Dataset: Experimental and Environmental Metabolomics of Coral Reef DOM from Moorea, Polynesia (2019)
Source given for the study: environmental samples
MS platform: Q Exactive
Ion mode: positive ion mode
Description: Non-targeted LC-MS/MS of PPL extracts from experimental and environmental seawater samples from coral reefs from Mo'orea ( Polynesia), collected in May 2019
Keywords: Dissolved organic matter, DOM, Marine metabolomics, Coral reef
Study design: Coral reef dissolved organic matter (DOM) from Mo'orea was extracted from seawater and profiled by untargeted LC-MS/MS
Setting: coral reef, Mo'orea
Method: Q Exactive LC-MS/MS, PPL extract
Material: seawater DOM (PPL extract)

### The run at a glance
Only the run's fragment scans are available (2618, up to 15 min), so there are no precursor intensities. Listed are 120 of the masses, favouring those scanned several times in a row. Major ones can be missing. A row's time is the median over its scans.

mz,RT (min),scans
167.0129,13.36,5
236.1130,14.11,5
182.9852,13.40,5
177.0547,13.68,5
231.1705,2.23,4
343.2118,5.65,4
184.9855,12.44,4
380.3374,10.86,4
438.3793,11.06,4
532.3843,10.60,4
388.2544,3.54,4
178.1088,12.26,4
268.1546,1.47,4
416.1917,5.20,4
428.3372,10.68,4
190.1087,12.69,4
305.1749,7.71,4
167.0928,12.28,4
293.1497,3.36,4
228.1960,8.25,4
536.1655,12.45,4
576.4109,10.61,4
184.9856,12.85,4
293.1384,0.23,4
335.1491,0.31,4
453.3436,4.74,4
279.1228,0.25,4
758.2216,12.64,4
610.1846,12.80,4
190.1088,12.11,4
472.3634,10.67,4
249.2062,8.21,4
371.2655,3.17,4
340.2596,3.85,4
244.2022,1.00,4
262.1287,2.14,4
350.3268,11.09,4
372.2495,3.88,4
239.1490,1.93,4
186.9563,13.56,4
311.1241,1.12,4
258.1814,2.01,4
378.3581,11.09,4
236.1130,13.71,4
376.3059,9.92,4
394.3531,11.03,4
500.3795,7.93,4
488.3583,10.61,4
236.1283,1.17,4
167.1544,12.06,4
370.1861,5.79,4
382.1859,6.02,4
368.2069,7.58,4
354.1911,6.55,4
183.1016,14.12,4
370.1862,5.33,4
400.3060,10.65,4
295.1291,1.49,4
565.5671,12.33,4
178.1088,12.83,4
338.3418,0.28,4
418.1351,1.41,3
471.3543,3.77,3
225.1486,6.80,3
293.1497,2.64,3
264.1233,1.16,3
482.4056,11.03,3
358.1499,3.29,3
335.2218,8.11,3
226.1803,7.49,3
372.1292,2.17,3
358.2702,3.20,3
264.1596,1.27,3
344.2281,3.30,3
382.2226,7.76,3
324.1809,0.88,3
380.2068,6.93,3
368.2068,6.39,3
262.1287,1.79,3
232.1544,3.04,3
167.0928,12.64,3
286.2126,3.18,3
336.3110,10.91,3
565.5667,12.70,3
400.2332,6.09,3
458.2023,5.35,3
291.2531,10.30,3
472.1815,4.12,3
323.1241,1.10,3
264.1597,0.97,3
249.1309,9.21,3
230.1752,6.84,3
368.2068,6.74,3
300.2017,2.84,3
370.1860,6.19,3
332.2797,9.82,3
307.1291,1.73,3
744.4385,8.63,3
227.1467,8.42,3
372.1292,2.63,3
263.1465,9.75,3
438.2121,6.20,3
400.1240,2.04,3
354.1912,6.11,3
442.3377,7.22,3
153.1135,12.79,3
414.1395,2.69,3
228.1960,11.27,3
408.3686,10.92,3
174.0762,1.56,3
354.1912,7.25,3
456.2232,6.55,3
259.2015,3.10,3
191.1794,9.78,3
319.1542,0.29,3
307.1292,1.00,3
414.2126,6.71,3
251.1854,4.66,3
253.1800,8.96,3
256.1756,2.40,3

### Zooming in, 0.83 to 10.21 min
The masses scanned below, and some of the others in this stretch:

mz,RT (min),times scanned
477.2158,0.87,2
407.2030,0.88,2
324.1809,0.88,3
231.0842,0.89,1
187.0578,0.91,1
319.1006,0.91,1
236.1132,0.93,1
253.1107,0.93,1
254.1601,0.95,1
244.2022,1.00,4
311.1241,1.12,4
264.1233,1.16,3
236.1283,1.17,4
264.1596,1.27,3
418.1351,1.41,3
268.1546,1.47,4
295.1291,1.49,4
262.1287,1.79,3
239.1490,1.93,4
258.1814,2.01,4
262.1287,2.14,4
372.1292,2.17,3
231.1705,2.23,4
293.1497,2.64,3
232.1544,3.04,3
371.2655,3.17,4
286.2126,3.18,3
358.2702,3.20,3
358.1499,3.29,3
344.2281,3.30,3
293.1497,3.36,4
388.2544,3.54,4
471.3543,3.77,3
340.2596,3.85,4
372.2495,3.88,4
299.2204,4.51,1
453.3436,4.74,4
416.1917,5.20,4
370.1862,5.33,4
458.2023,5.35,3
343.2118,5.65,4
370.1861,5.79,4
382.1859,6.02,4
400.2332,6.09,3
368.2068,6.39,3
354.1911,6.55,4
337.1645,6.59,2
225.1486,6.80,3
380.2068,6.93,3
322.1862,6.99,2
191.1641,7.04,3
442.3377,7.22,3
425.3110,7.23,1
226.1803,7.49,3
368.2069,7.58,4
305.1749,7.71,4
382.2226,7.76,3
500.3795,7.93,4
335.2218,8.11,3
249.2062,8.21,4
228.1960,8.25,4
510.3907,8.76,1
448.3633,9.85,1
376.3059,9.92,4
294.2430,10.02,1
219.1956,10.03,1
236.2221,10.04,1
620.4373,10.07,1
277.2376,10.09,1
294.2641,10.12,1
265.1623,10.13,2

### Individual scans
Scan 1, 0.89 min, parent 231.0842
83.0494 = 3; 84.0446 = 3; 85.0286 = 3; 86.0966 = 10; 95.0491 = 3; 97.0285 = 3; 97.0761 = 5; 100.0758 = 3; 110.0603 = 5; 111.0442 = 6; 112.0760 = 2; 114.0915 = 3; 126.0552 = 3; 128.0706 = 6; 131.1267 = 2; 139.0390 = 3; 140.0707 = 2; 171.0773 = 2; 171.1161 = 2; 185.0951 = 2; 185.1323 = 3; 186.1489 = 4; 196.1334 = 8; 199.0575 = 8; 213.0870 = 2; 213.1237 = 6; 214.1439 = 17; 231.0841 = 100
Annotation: Neutral losses: CH4O to 199.0575. By mass alone: 140.0707 C7H10NO2+, 128.0706 C6H10NO2+, 126.0552 C6H8NO2+, 112.0760 C6H10NO+, 110.0603 C6H8NO+, 100.0758 C5H10NO+, 97.0761 C5H9N2+, 95.0491 C6H7O+, 84.0446 C4H6NO+. Commonly read as 84.0446 (glutamate or glutamine fragment), though other structures fit.

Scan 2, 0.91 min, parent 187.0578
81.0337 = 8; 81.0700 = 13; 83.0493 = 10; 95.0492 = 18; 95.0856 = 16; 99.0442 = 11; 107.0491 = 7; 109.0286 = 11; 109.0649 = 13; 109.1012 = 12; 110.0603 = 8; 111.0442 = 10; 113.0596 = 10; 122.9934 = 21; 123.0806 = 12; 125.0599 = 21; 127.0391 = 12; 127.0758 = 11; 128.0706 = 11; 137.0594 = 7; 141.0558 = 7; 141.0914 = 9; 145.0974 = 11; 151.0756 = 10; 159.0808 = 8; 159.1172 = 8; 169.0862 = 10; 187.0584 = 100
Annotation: C6H12NaO5+; most likely C6H12O5 as [M+Na]+. No structure assigned.

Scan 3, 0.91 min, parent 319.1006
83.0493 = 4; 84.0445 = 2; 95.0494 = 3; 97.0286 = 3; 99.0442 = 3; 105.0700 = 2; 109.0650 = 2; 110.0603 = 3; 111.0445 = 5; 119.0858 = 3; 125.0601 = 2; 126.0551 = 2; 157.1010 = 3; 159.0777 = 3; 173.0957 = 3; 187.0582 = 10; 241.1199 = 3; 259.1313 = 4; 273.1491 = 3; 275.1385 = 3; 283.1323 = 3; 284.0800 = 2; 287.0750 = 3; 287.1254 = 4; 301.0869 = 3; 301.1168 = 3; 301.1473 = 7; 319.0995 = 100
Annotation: Tentative composition C11H20NaO9+. This scan alone may not settle the call.

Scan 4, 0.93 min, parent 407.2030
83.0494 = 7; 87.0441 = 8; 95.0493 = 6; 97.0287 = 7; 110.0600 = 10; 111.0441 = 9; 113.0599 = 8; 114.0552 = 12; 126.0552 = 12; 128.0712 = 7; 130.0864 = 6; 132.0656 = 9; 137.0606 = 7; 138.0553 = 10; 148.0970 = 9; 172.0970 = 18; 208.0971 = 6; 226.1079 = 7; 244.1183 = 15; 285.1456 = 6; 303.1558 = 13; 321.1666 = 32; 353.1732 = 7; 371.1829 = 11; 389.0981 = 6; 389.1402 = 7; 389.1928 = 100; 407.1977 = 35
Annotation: Ranked ion formulas (unconfirmed): C17H31N2O9+, score 0.84. If right, neutral C17H30N2O9, [M+H]+. If C17H31N2O9+: fragments: 389.1928 C17H29N2O8+, 321.1666 C13H25N2O7+, 303.1558 C13H23N2O6+, 285.1456 C13H21N2O5+, 244.1183 C11H18NO5+, 226.1079 C11H16NO4+, 208.0971 C11H14NO3+, 172.0970 C8H14NO3+, 148.0970 C6H14NO3+, 138.0553 C7H8NO2+, 137.0606 C8H9O2+, 132.0656 C5H10NO3+, 130.0864 C6H12NO2+, 128.0712 C6H10NO2+, 126.0552 C6H8NO2+, 114.0552 C5H8NO2+, 113.0599 C6H9O2+, 111.0441 C6H7O2+, 110.0600 C6H8NO+, 97.0287 C5H5O2+, 95.0493 C6H7O+, 87.0441 C4H7O2+, 83.0494 C5H7O+. Neutral losses: H2O to 389.1928, 2 H2O to 371.1829.

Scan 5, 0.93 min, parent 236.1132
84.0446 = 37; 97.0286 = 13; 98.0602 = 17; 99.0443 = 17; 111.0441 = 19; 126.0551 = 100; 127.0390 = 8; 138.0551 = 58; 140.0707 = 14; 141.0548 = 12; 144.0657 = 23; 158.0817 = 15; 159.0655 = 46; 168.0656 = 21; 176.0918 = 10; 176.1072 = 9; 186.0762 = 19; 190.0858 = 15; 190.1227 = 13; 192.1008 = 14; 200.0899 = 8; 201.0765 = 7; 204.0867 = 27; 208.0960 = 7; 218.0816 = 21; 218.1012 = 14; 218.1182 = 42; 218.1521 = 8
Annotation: [M+H]+ of C9H17NO6; a weak lead is Methyl 2-acetamido-2-deoxy-glucopyranoside, COC1OC(CO)C(O)C(O)C1NC(C)=O or something close to it. Confidence 0.52. Likely class: Organooxygen compounds.
Peak assignments:
- 84.0446: C4H6NO+
- 97.0286: C5H5O2+
- 98.0602: C5H8NO+
- 99.0443: C5H7O2+
- 111.0441: C6H7O2+
- 126.0551: C6H8NO2+
- 127.0390: C6H7O3+
- 138.0551: C7H8NO2+
- 140.0707: C7H10NO2+
- 141.0548: C7H9O3+
- 144.0657: C6H10NO3+
- 158.0817: C7H12NO3+
- 159.0655: C7H11O4+
- 168.0656: C8H10NO3+
- 176.0918: C7H14NO4+
- 186.0762: C8H12NO4+
- 201.0765: C9H13O5+
- 204.0867: C8H14NO5+

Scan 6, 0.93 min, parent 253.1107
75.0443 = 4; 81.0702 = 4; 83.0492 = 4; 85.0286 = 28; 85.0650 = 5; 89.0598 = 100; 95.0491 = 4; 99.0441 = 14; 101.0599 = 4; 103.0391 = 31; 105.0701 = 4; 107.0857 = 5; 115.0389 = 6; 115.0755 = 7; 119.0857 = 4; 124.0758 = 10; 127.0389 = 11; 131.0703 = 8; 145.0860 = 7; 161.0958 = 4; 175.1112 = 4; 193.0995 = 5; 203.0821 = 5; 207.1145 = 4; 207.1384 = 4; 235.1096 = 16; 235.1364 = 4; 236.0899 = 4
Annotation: Ranked ion formulas (unconfirmed): C10H21O5S+, score 0.14. By mass alone: 145.0860 C7H13O3+, 131.0703 C6H11O3+, 124.0758 C7H10NO+, 115.0755 C6H11O2+, 107.0857 C8H11+, 103.0391 C4H7O3+, 89.0598 C4H9O2+, 85.0650 C5H9O+. Commonly read as 89.0598 (polyethylene glycol unit), though other structures fit.

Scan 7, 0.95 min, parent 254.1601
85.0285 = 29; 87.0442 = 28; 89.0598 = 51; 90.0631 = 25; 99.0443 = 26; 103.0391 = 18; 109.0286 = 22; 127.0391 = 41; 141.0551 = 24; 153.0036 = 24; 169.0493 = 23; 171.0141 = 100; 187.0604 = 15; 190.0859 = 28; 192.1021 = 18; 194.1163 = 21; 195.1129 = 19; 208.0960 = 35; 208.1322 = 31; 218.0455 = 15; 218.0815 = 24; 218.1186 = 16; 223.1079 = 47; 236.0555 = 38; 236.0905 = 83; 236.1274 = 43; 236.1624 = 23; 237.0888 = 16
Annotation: The ion is C10H24NO6+. This scan alone may not settle the call.

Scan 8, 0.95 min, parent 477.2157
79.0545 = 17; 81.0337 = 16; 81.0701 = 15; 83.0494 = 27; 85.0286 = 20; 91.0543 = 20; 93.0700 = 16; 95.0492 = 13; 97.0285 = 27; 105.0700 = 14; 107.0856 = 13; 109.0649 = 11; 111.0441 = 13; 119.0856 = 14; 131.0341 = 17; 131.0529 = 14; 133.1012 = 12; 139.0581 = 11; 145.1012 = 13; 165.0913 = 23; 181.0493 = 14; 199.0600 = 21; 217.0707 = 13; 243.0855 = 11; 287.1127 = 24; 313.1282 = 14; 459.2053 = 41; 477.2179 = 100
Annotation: Ranked ion formulas (unconfirmed): C22H37O9S+, score 0.34. Neutral losses: H2O to 459.2053. By mass alone: 165.0913 C10H13O2+, 145.1012 C11H13+, 133.1012 C10H13+, 131.0341 C5H7O4+, 119.0856 C9H11+, 111.0441 C6H7O2+, 109.0649 C7H9O+, 107.0856 C8H11+, 105.0700 C8H9+, 97.0285 C5H5O2+, 95.0492 C6H7O+, 93.0700 C7H9+, 91.0543 C7H7+, 85.0286 C4H5O2+, 83.0494 C5H7O+, 81.0701 C6H9+, 81.0337 C5H5O+, 79.0545 C6H7+. Commonly read as 91.0543 (benzyl or tropylium), though other structures fit.

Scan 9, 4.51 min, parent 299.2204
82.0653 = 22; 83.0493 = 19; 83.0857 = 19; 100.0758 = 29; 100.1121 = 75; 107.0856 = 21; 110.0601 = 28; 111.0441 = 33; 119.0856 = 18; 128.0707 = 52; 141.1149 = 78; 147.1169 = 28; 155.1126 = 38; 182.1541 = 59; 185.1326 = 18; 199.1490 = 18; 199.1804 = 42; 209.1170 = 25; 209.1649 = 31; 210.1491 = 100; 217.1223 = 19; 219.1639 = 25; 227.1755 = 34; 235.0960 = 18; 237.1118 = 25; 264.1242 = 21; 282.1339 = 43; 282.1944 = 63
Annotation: Neutral losses: NH3 to 282.1944. By mass alone: 111.0441 C6H7O2+, 107.0856 C8H11+, 100.1121 C6H14N+, 83.0857 C6H11+, 83.0493 C5H7O+, 82.0653 C5H8N+.

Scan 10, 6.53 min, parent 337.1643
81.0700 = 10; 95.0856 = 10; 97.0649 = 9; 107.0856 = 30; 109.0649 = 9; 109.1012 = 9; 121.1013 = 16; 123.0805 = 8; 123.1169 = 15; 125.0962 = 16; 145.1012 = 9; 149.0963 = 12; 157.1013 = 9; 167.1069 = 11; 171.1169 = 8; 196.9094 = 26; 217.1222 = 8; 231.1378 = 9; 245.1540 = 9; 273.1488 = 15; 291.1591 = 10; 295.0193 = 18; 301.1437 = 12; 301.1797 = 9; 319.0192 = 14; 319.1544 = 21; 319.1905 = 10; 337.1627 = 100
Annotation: Neutral losses: H2O to 319.1544, 2 H2O to 301.1437, CH2O2 to 291.1591, CH2O2 + H2O to 273.1488. By mass alone: 171.1169 C13H15+, 167.1069 C10H15O2+, 157.1013 C12H13+, 149.0963 C10H13O+, 145.1012 C11H13+, 125.0962 C8H13O+, 123.1169 C9H15+, 123.0805 C8H11O+, 121.1013 C9H13+, 109.1012 C8H13+, 109.0649 C7H9O+, 107.0856 C8H11+, 97.0649 C6H9O+, 95.0856 C7H11+, 81.0700 C6H9+.

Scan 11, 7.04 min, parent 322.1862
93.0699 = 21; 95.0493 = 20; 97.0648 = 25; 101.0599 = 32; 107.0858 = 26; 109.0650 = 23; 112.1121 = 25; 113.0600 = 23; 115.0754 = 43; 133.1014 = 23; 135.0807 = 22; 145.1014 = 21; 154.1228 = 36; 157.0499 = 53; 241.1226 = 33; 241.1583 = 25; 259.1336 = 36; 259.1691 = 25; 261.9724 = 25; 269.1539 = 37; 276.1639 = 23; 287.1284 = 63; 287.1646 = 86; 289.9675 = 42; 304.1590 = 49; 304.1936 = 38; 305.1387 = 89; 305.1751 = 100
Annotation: The ion is C14H28NO7+. This scan alone may not settle the call.

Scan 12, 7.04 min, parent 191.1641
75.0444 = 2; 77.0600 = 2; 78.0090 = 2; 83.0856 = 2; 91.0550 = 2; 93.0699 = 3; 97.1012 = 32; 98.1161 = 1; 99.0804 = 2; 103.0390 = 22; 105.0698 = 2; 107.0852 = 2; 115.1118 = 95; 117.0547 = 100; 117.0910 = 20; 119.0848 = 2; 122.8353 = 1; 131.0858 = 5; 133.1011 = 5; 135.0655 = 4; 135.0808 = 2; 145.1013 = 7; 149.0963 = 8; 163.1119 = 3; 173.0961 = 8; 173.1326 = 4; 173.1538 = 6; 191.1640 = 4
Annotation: Tentative composition C10H23O3+. Confidence 0.69.
Peak assignments:
- 97.1012: C7H13+
- 115.1118: C7H15O+
- 117.0910: C6H13O2+
- 173.1538: C10H21O2+
- 191.1640: C10H23O3+ (precursor)

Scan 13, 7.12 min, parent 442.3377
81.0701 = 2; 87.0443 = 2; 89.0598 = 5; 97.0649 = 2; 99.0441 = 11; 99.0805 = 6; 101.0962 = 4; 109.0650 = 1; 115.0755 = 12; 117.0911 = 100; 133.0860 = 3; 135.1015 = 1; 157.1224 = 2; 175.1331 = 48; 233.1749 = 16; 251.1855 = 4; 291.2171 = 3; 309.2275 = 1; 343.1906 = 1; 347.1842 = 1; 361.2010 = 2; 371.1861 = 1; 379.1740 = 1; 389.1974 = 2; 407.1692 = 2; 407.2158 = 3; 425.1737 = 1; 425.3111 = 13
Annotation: [M+NH4]+ of C21H44O8, probably PPG (7), CC(O)COC(C)COC(C)COC(C)COC(C)COC(C)COC(C)CO. Confidence 0.74. Likely class: Organooxygen compounds.
Peak assignments:
- 89.0598: C4H9O2+
- 99.0441: C5H7O2+
- 99.0805: C6H11O+
- 115.0755: C6H11O2+
- 117.0911: C6H13O2+
- 175.1331: C9H19O3+
- 233.1749: C12H25O4+
- 251.1855: C12H27O5+
- 425.3111: C21H45O8+
Ranked candidates for C21H44O8 [M+NH4]+:
- PPG (7), CC(O)COC(C)COC(C)COC(C)COC(C)COC(C)COC(C)CO: 74%
- CC(O)COCC(C)OCC(C)OCC(C)OCC(C)OCC(C)OCC(C)O: 4%
- something else: 22%

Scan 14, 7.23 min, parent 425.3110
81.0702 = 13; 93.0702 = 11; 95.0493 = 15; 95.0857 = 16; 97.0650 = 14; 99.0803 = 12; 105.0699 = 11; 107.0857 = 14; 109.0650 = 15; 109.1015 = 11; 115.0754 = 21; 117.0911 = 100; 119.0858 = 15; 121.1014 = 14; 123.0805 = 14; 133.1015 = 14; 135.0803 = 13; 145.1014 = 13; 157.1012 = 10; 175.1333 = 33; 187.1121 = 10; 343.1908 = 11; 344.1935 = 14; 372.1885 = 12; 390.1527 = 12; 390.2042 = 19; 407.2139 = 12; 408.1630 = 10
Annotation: Comes out with scan 13, and together they fit one molecule, C21H44O8, as [M+NH4]+ there and [M+H]+ here. [M+H]+ of C21H44O8; probably PPG (7), CC(O)COC(C)COC(C)COC(C)COC(C)COC(C)COC(C)CO or a near isomer. Confidence 0.76.
Peak assignments:
- 81.0702: C6H9+
- 93.0702: C7H9+
- 95.0493: C6H7O+
- 95.0857: C7H11+
- 97.0650: C6H9O+
- 99.0803: C6H11O+
- 105.0699: C8H9+
- 107.0857: C8H11+
- 109.0650: C7H9O+
- 109.1015: C8H13+
- 115.0754: C6H11O2+
- 117.0911: C6H13O2+
- 119.0858: C9H11+
- 121.1014: C9H13+
- 123.0805: C8H11O+
- 133.1015: C10H13+
- 135.0803: C9H11O+
- 145.1014: C11H13+
- 157.1012: C12H13+
- 175.1333: C9H19O3+
- 187.1121: C13H15O+
Ranked candidates for C21H44O8 [M+H]+:
- PPG (7), CC(O)COC(C)COC(C)COC(C)COC(C)COC(C)COC(C)CO: 28%
- CC(O)COCC(C)OCC(C)OCC(C)OCC(C)OCC(C)OCC(C)O: 5%
- OCCCOCCCOCCCOCCCOCCCOCCCOCCCO: 4%
- something else: 63%

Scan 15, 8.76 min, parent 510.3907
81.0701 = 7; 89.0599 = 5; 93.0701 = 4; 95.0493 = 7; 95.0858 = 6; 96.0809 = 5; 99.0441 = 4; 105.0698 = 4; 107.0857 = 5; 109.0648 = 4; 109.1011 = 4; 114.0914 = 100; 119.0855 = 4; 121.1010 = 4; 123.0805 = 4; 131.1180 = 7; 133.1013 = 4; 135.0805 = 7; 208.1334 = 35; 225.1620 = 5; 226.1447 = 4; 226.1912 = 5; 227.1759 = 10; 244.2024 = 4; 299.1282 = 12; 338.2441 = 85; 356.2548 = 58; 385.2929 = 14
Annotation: Ranked ion formulas (unconfirmed): C28H52N3O5+, score 0.50. If right, neutral C28H51N3O5, [M+H]+. If C28H52N3O5+: peaks explained: 356.2548 C18H34N3O4+, 338.2441 C18H32N3O3+, 227.1759 C12H23N2O2+, 226.1912 C12H24N3O+, 226.1447 C12H20NO3+, 208.1334 C12H18NO2+, 135.0805 C9H11O+, 133.1013 C10H13+, 131.1180 C6H15N2O+, 123.0805 C8H11O+, 114.0914 C6H12NO+, 107.0857 C8H11+, 99.0441 C5H7O2+, 96.0809 C6H10N+, 95.0858 C7H11+, 95.0493 C6H7O+, 81.0701 C6H9+.

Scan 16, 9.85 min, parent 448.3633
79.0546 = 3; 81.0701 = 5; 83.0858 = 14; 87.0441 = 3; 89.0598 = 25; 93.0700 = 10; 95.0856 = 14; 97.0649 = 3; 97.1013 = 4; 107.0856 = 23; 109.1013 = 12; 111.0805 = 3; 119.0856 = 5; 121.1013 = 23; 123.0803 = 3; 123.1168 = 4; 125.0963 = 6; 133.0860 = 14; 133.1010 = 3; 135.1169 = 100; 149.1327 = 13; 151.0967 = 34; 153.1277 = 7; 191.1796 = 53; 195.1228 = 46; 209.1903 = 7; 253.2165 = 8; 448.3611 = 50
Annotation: C24H50NO6+; most likely C24H46O6 as [M+NH4]+. No structure assigned. Confidence 0.85.
Peak assignments:
- 81.0701: C6H9+
- 83.0858: C6H11+
- 93.0700: C7H9+
- 95.0856: C7H11+
- 107.0856: C8H11+
- 109.1013: C8H13+
- 119.0856: C9H11+
- 121.1013: C9H13+
- 123.1168: C9H15+
- 125.0963: C8H13O+
- 135.1169: C10H15+
- 149.1327: C11H17+
- 151.0967: C6H15O4+
- 153.1277: C10H17O+
- 191.1796: C14H23+
- 195.1228: C8H19O5+
- 209.1903: C14H25O+
- 448.3611: C24H50NO6+ (precursor)

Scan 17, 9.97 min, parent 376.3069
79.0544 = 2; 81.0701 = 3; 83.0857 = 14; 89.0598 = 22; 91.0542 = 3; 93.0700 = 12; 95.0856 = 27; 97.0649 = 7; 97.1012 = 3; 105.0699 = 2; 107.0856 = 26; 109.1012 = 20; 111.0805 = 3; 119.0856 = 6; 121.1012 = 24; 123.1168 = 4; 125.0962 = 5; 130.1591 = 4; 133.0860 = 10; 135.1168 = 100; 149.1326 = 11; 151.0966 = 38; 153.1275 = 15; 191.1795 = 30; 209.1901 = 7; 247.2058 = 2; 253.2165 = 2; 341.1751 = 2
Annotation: Ranked ion formulas (unconfirmed): C20H42NO5+, score 0.31. By mass alone: 153.1275 C10H17O+, 151.0966 C6H15O4+, 149.1326 C11H17+, 135.1168 C10H15+, 133.0860 C6H13O3+, 125.0962 C8H13O+, 121.1012 C9H13+, 119.0856 C9H11+, 109.1012 C8H13+, 107.0856 C8H11+, 97.0649 C6H9O+, 95.0856 C7H11+, 93.0700 C7H9+, 89.0598 C4H9O2+, 83.0857 C6H11+. Commonly read as 89.0598 (polyethylene glycol unit), though other structures fit.

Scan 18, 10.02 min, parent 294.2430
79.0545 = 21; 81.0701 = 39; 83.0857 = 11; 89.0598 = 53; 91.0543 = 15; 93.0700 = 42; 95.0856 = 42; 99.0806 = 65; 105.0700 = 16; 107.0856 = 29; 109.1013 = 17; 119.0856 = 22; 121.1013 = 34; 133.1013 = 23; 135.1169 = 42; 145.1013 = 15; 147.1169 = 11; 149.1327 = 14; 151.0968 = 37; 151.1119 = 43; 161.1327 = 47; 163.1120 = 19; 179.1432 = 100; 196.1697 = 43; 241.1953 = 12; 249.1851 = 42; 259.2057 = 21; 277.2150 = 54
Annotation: A weak lead: FA 18:3;O amide, C18H31NO2, [M+H]+. Confidence 0.72.
Peak assignments:
- 79.0545: C6H7+
- 81.0701: C6H9+
- 83.0857: C6H11+
- 91.0543: C7H7+
- 93.0700: C7H9+
- 95.0856: C7H11+
- 99.0806: C6H11O+
- 105.0700: C8H9+
- 107.0856: C8H11+
- 109.1013: C8H13+
- 119.0856: C9H11+
- 121.1013: C9H13+
- 133.1013: C10H13+
- 135.1169: C10H15+
- 145.1013: C11H13+
- 147.1169: C11H15+
- 149.1327: C11H17+
- 151.1119: C10H15O+
- 161.1327: C12H17+
- 163.1120: C11H15O+
- 179.1432: C12H19O+
- 196.1697: C12H22NO+
- 241.1953: C18H25+
- 249.1851: C16H25O2+
- 259.2057: C18H27O+

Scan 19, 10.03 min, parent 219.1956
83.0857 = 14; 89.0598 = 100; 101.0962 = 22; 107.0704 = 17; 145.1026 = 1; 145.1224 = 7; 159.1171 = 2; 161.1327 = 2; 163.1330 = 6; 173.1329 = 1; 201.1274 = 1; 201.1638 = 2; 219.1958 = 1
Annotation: [M+H]+ of C12H26O3, probably 1-[2-(2-butoxyethoxy)ethoxy]butane, CCCCOCCOCCOCCCC. Confidence 0.71.
Peak assignments:
- 83.0857: C6H11+
- 101.0962: C6H13O+
- 107.0704: C4H11O3+
- 145.1224: C8H17O2+
- 163.1330: C8H19O3+
- 219.1958: C12H27O3+ (precursor)
Ranked candidates for C12H26O3 [M+H]+:
- 1-[2-(2-butoxyethoxy)ethoxy]butane, CCCCOCCOCCOCCCC: 71%
- something else: 29%

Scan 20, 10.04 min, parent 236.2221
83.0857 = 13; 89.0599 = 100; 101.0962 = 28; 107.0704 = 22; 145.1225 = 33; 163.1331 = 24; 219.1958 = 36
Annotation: Comes out with scan 19, and together they fit one molecule, C12H26O3, as [M+H]+ there and [M+NH4]+ here. [M+NH4]+ of C12H26O3, probably 1-[2-(2-butoxyethoxy)ethoxy]butane, CCCCOCCOCCOCCCC. Confidence 0.80.
Peak assignments:
- 83.0857: C6H11+
- 101.0962: C6H13O+
- 107.0704: C4H11O3+
- 163.1331: C8H19O3+
- 219.1958: C12H27O3+
Ranked candidates for C12H26O3 [M+NH4]+:
- 1-[2-(2-butoxyethoxy)ethoxy]butane, CCCCOCCOCCOCCCC: 80%
- something else: 20%

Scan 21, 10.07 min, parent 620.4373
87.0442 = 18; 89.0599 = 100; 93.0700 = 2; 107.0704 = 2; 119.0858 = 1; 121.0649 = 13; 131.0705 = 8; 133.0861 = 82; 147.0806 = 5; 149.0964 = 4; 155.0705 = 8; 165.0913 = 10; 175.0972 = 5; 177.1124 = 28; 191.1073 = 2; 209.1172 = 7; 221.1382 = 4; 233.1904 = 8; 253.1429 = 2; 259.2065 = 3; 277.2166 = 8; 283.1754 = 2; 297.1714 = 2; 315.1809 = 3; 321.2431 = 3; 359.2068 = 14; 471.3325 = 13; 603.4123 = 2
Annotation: [M+NH4]+ of C32H58O10; a weak lead is CCCCCCCCc1ccc(OCCOCCOCCOCCOCCOCCOCCOCCOCCO)cc1 or something close to it. Confidence 0.51.
Peak assignments:
- 87.0442: C4H7O2+
- 89.0599: C4H9O2+
- 121.0649: C8H9O+
- 131.0705: C6H11O3+
- 133.0861: C6H13O3+
- 147.0806: C10H11O+
- 155.0705: C8H11O3+
- 165.0913: C10H13O2+
- 175.0972: C8H15O4+
- 177.1124: C8H17O4+
- 209.1172: C12H17O3+
- 233.1904: C16H25O+
- 277.2166: C18H29O2+
- 359.2068: C18H31O7+
- 471.3325: C26H47O7+

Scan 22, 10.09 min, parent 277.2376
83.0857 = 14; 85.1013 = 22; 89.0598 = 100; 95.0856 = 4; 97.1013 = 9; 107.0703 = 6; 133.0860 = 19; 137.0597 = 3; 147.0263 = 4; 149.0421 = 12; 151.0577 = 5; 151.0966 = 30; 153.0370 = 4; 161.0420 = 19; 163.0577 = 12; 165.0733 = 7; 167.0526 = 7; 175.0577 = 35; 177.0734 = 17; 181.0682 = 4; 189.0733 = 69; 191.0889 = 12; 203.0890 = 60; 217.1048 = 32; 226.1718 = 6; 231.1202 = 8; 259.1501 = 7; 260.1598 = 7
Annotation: C15H33O4+; most likely C15H32O4 as [M+H]+. No structure assigned.

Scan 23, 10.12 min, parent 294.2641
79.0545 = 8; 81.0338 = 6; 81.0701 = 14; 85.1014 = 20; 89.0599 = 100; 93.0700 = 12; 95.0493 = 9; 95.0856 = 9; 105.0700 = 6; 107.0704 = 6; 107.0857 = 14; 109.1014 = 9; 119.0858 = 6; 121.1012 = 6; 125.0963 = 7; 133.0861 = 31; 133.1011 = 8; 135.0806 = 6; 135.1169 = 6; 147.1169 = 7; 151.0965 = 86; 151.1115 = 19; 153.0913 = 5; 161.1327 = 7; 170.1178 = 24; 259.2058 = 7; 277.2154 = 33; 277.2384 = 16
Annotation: Comes out with scan 22, and the two masses fit one molecule, C15H32O4, as [M+H]+ there and [M+NH4]+ here. [M+NH4]+ of C15H32O4; a weak lead is 2-[2-(2-nonoxyethoxy)ethoxy]ethanol, CCCCCCCCCOCCOCCOCCO or something close to it. Confidence 0.51.
Peak assignments:
- 79.0545: C6H7+
- 81.0338: C5H5O+
- 81.0701: C6H9+
- 85.1014: C6H13+
- 93.0700: C7H9+
- 95.0493: C6H7O+
- 95.0856: C7H11+
- 105.0700: C8H9+
- 107.0704: C4H11O3+
- 107.0857: C8H11+
- 109.1014: C8H13+
- 119.0858: C9H11+
- 121.1012: C9H13+
- 125.0963: C8H13O+
- 133.1011: C10H13+
- 135.1169: C10H15+
- 147.1169: C11H15+
- 151.0965: C6H15O4+
- 151.1115: C10H15O+
- 161.1327: C12H17+
- 277.2384: C15H33O4+
Ranked candidates for C15H32O4 [M+NH4]+:
- 2-[2-(2-nonoxyethoxy)ethoxy]ethanol, CCCCCCCCCOCCOCCOCCO: 22%
- 2-[2-(2-nonan-2-yloxyethoxy)ethoxy]ethanol, CCCCCCCC(C)OCCOCCOCCO: 3%
- something else: 75%

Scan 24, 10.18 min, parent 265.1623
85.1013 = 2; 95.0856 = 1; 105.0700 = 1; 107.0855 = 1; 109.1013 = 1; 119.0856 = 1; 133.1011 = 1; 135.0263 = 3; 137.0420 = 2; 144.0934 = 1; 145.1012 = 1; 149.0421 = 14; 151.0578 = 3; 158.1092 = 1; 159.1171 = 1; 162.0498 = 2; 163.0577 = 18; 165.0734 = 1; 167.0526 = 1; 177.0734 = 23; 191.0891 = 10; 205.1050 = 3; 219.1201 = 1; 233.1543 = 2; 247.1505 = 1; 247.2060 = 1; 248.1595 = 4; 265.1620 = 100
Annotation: Tentative composition C16H25OS+. Confidence 0.89.
Peak assignments:
- 85.1013: C6H13+
- 95.0856: C7H11+
- 105.0700: C8H9+
- 107.0855: C8H11+
- 109.1013: C8H13+
- 119.0856: C9H11+
- 133.1011: C10H13+
- 135.0263: C8H7S+
- 137.0420: C8H9S+
- 145.1012: C11H13+
- 149.0421: C9H9S+
- 151.0578: C9H11S+
- 159.1171: C12H15+
- 163.0577: C10H11S+
- 165.0734: C10H13S+
- 167.0526: C9H11OS+
- 177.0734: C11H13S+
- 191.0891: C12H15S+
- 205.1050: C13H17S+
- 219.1201: C14H19S+
- 248.1595: C16H24S+•
- 265.1620: C16H25OS+ (precursor)

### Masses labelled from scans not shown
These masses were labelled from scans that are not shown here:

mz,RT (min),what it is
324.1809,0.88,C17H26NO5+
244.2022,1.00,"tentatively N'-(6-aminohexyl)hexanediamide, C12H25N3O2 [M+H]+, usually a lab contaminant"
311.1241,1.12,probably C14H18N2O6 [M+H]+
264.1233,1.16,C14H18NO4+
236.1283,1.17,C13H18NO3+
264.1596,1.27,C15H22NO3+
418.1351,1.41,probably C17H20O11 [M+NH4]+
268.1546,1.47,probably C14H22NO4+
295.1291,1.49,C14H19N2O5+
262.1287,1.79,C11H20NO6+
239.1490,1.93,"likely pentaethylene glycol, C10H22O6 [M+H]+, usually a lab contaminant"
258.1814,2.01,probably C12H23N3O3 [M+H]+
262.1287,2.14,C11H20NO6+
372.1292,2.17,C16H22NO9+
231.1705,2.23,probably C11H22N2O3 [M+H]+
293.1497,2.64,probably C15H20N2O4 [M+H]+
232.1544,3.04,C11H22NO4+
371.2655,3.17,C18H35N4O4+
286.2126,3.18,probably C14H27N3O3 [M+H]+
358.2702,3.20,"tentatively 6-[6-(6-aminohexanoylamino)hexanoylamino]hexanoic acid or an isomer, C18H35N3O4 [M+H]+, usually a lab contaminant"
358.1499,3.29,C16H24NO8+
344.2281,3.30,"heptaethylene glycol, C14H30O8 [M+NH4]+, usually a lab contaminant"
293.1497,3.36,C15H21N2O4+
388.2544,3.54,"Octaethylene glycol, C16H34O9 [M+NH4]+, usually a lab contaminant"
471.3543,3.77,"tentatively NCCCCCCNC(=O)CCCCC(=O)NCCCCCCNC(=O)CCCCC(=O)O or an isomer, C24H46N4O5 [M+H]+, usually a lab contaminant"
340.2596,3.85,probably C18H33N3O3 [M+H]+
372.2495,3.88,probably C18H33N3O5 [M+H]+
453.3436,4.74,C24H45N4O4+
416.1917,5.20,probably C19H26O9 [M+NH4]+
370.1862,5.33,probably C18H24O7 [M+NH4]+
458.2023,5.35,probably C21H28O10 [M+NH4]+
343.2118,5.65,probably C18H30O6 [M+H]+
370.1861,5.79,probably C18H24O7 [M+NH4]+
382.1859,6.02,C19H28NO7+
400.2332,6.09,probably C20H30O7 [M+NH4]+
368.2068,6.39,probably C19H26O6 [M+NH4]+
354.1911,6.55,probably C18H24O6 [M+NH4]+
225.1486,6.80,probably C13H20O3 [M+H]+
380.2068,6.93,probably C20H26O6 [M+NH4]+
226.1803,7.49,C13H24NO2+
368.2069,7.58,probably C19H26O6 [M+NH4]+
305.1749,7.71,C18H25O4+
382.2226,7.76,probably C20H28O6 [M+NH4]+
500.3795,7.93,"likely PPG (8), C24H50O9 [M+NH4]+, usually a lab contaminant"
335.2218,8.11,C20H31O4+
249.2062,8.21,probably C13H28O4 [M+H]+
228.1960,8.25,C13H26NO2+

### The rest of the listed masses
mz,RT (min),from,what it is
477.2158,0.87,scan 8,unknown
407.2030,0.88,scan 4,unknown
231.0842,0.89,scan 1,unknown
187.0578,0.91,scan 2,probably C6H12O5 [M+Na]+
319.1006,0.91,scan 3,tentatively C11H20NaO9+
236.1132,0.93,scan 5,"tentatively Methyl 2-acetamido-2-deoxy-glucopyranoside or an isomer, C9H17NO6 [M+H]+"
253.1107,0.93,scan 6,unknown
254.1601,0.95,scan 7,probably C10H24NO6+
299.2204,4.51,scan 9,unknown
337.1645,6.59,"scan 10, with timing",probably [M+H]+ of the molecule that gives 354.1911 (C18H24O6)
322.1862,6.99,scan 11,probably C14H28NO7+
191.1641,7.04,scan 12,tentatively C10H23O3+
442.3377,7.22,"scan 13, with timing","probably [M+NH4]+ of the molecule that gives 425.3110 (likely PPG (7) or an isomer), usually a lab contaminant"
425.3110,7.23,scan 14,"likely PPG (7) or an isomer, C21H44O8 [M+H]+, usually a lab contaminant"
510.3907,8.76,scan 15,unknown
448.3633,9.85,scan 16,probably C24H46O6 [M+NH4]+
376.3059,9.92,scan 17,unknown
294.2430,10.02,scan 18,"tentatively FA 18:3;O amide, C18H31NO2 [M+H]+"
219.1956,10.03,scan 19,"likely 1-[2-(2-butoxyethoxy)ethoxy]butane, C12H26O3 [M+H]+, usually a lab contaminant"
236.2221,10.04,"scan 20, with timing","probably [M+NH4]+ of the molecule that gives 219.1956 (likely 1-[2-(2-butoxyethoxy)ethoxy]butane), usually a lab contaminant"
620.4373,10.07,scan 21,"tentatively CCCCCCCCc1ccc(OCCOCCOCCOCCOCCOCCOCCOCCOCCO)cc1 or an isomer, C32H58O10 [M+NH4]+, usually a lab contaminant"
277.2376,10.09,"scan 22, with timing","probably [M+H]+ of the molecule that gives 294.2641 (tentatively 2-[2-(2-nonoxyethoxy)ethoxy]ethanol or an isomer), usually a lab contaminant"
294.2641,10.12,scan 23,"tentatively 2-[2-(2-nonoxyethoxy)ethoxy]ethanol or an isomer, C15H32O4 [M+NH4]+, usually a lab contaminant"
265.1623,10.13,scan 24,tentatively C16H25OS+

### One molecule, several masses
- At 6.55 min, 2 masses probably come from one molecule, C18H24O6: 354.1911 [M+NH4]+ and 337.1645 [M+H]+.
- At 7.23 min, 2 masses probably come from one molecule, likely PPG (7) or an isomer (C21H44O8), usually a lab contaminant: 425.3110 [M+H]+ and 442.3377 [M+NH4]+.
- At 10.03 min, 2 masses probably come from one molecule, likely 1-[2-(2-butoxyethoxy)ethoxy]butane (C12H26O3), usually a lab contaminant: 219.1956 [M+H]+ and 236.2221 [M+NH4]+.
- At 10.12 min, 2 masses probably come from one molecule, tentatively 2-[2-(2-nonoxyethoxy)ethoxy]ethanol or an isomer (C15H32O4), usually a lab contaminant: 294.2641 [M+NH4]+ and 277.2376 [M+H]+.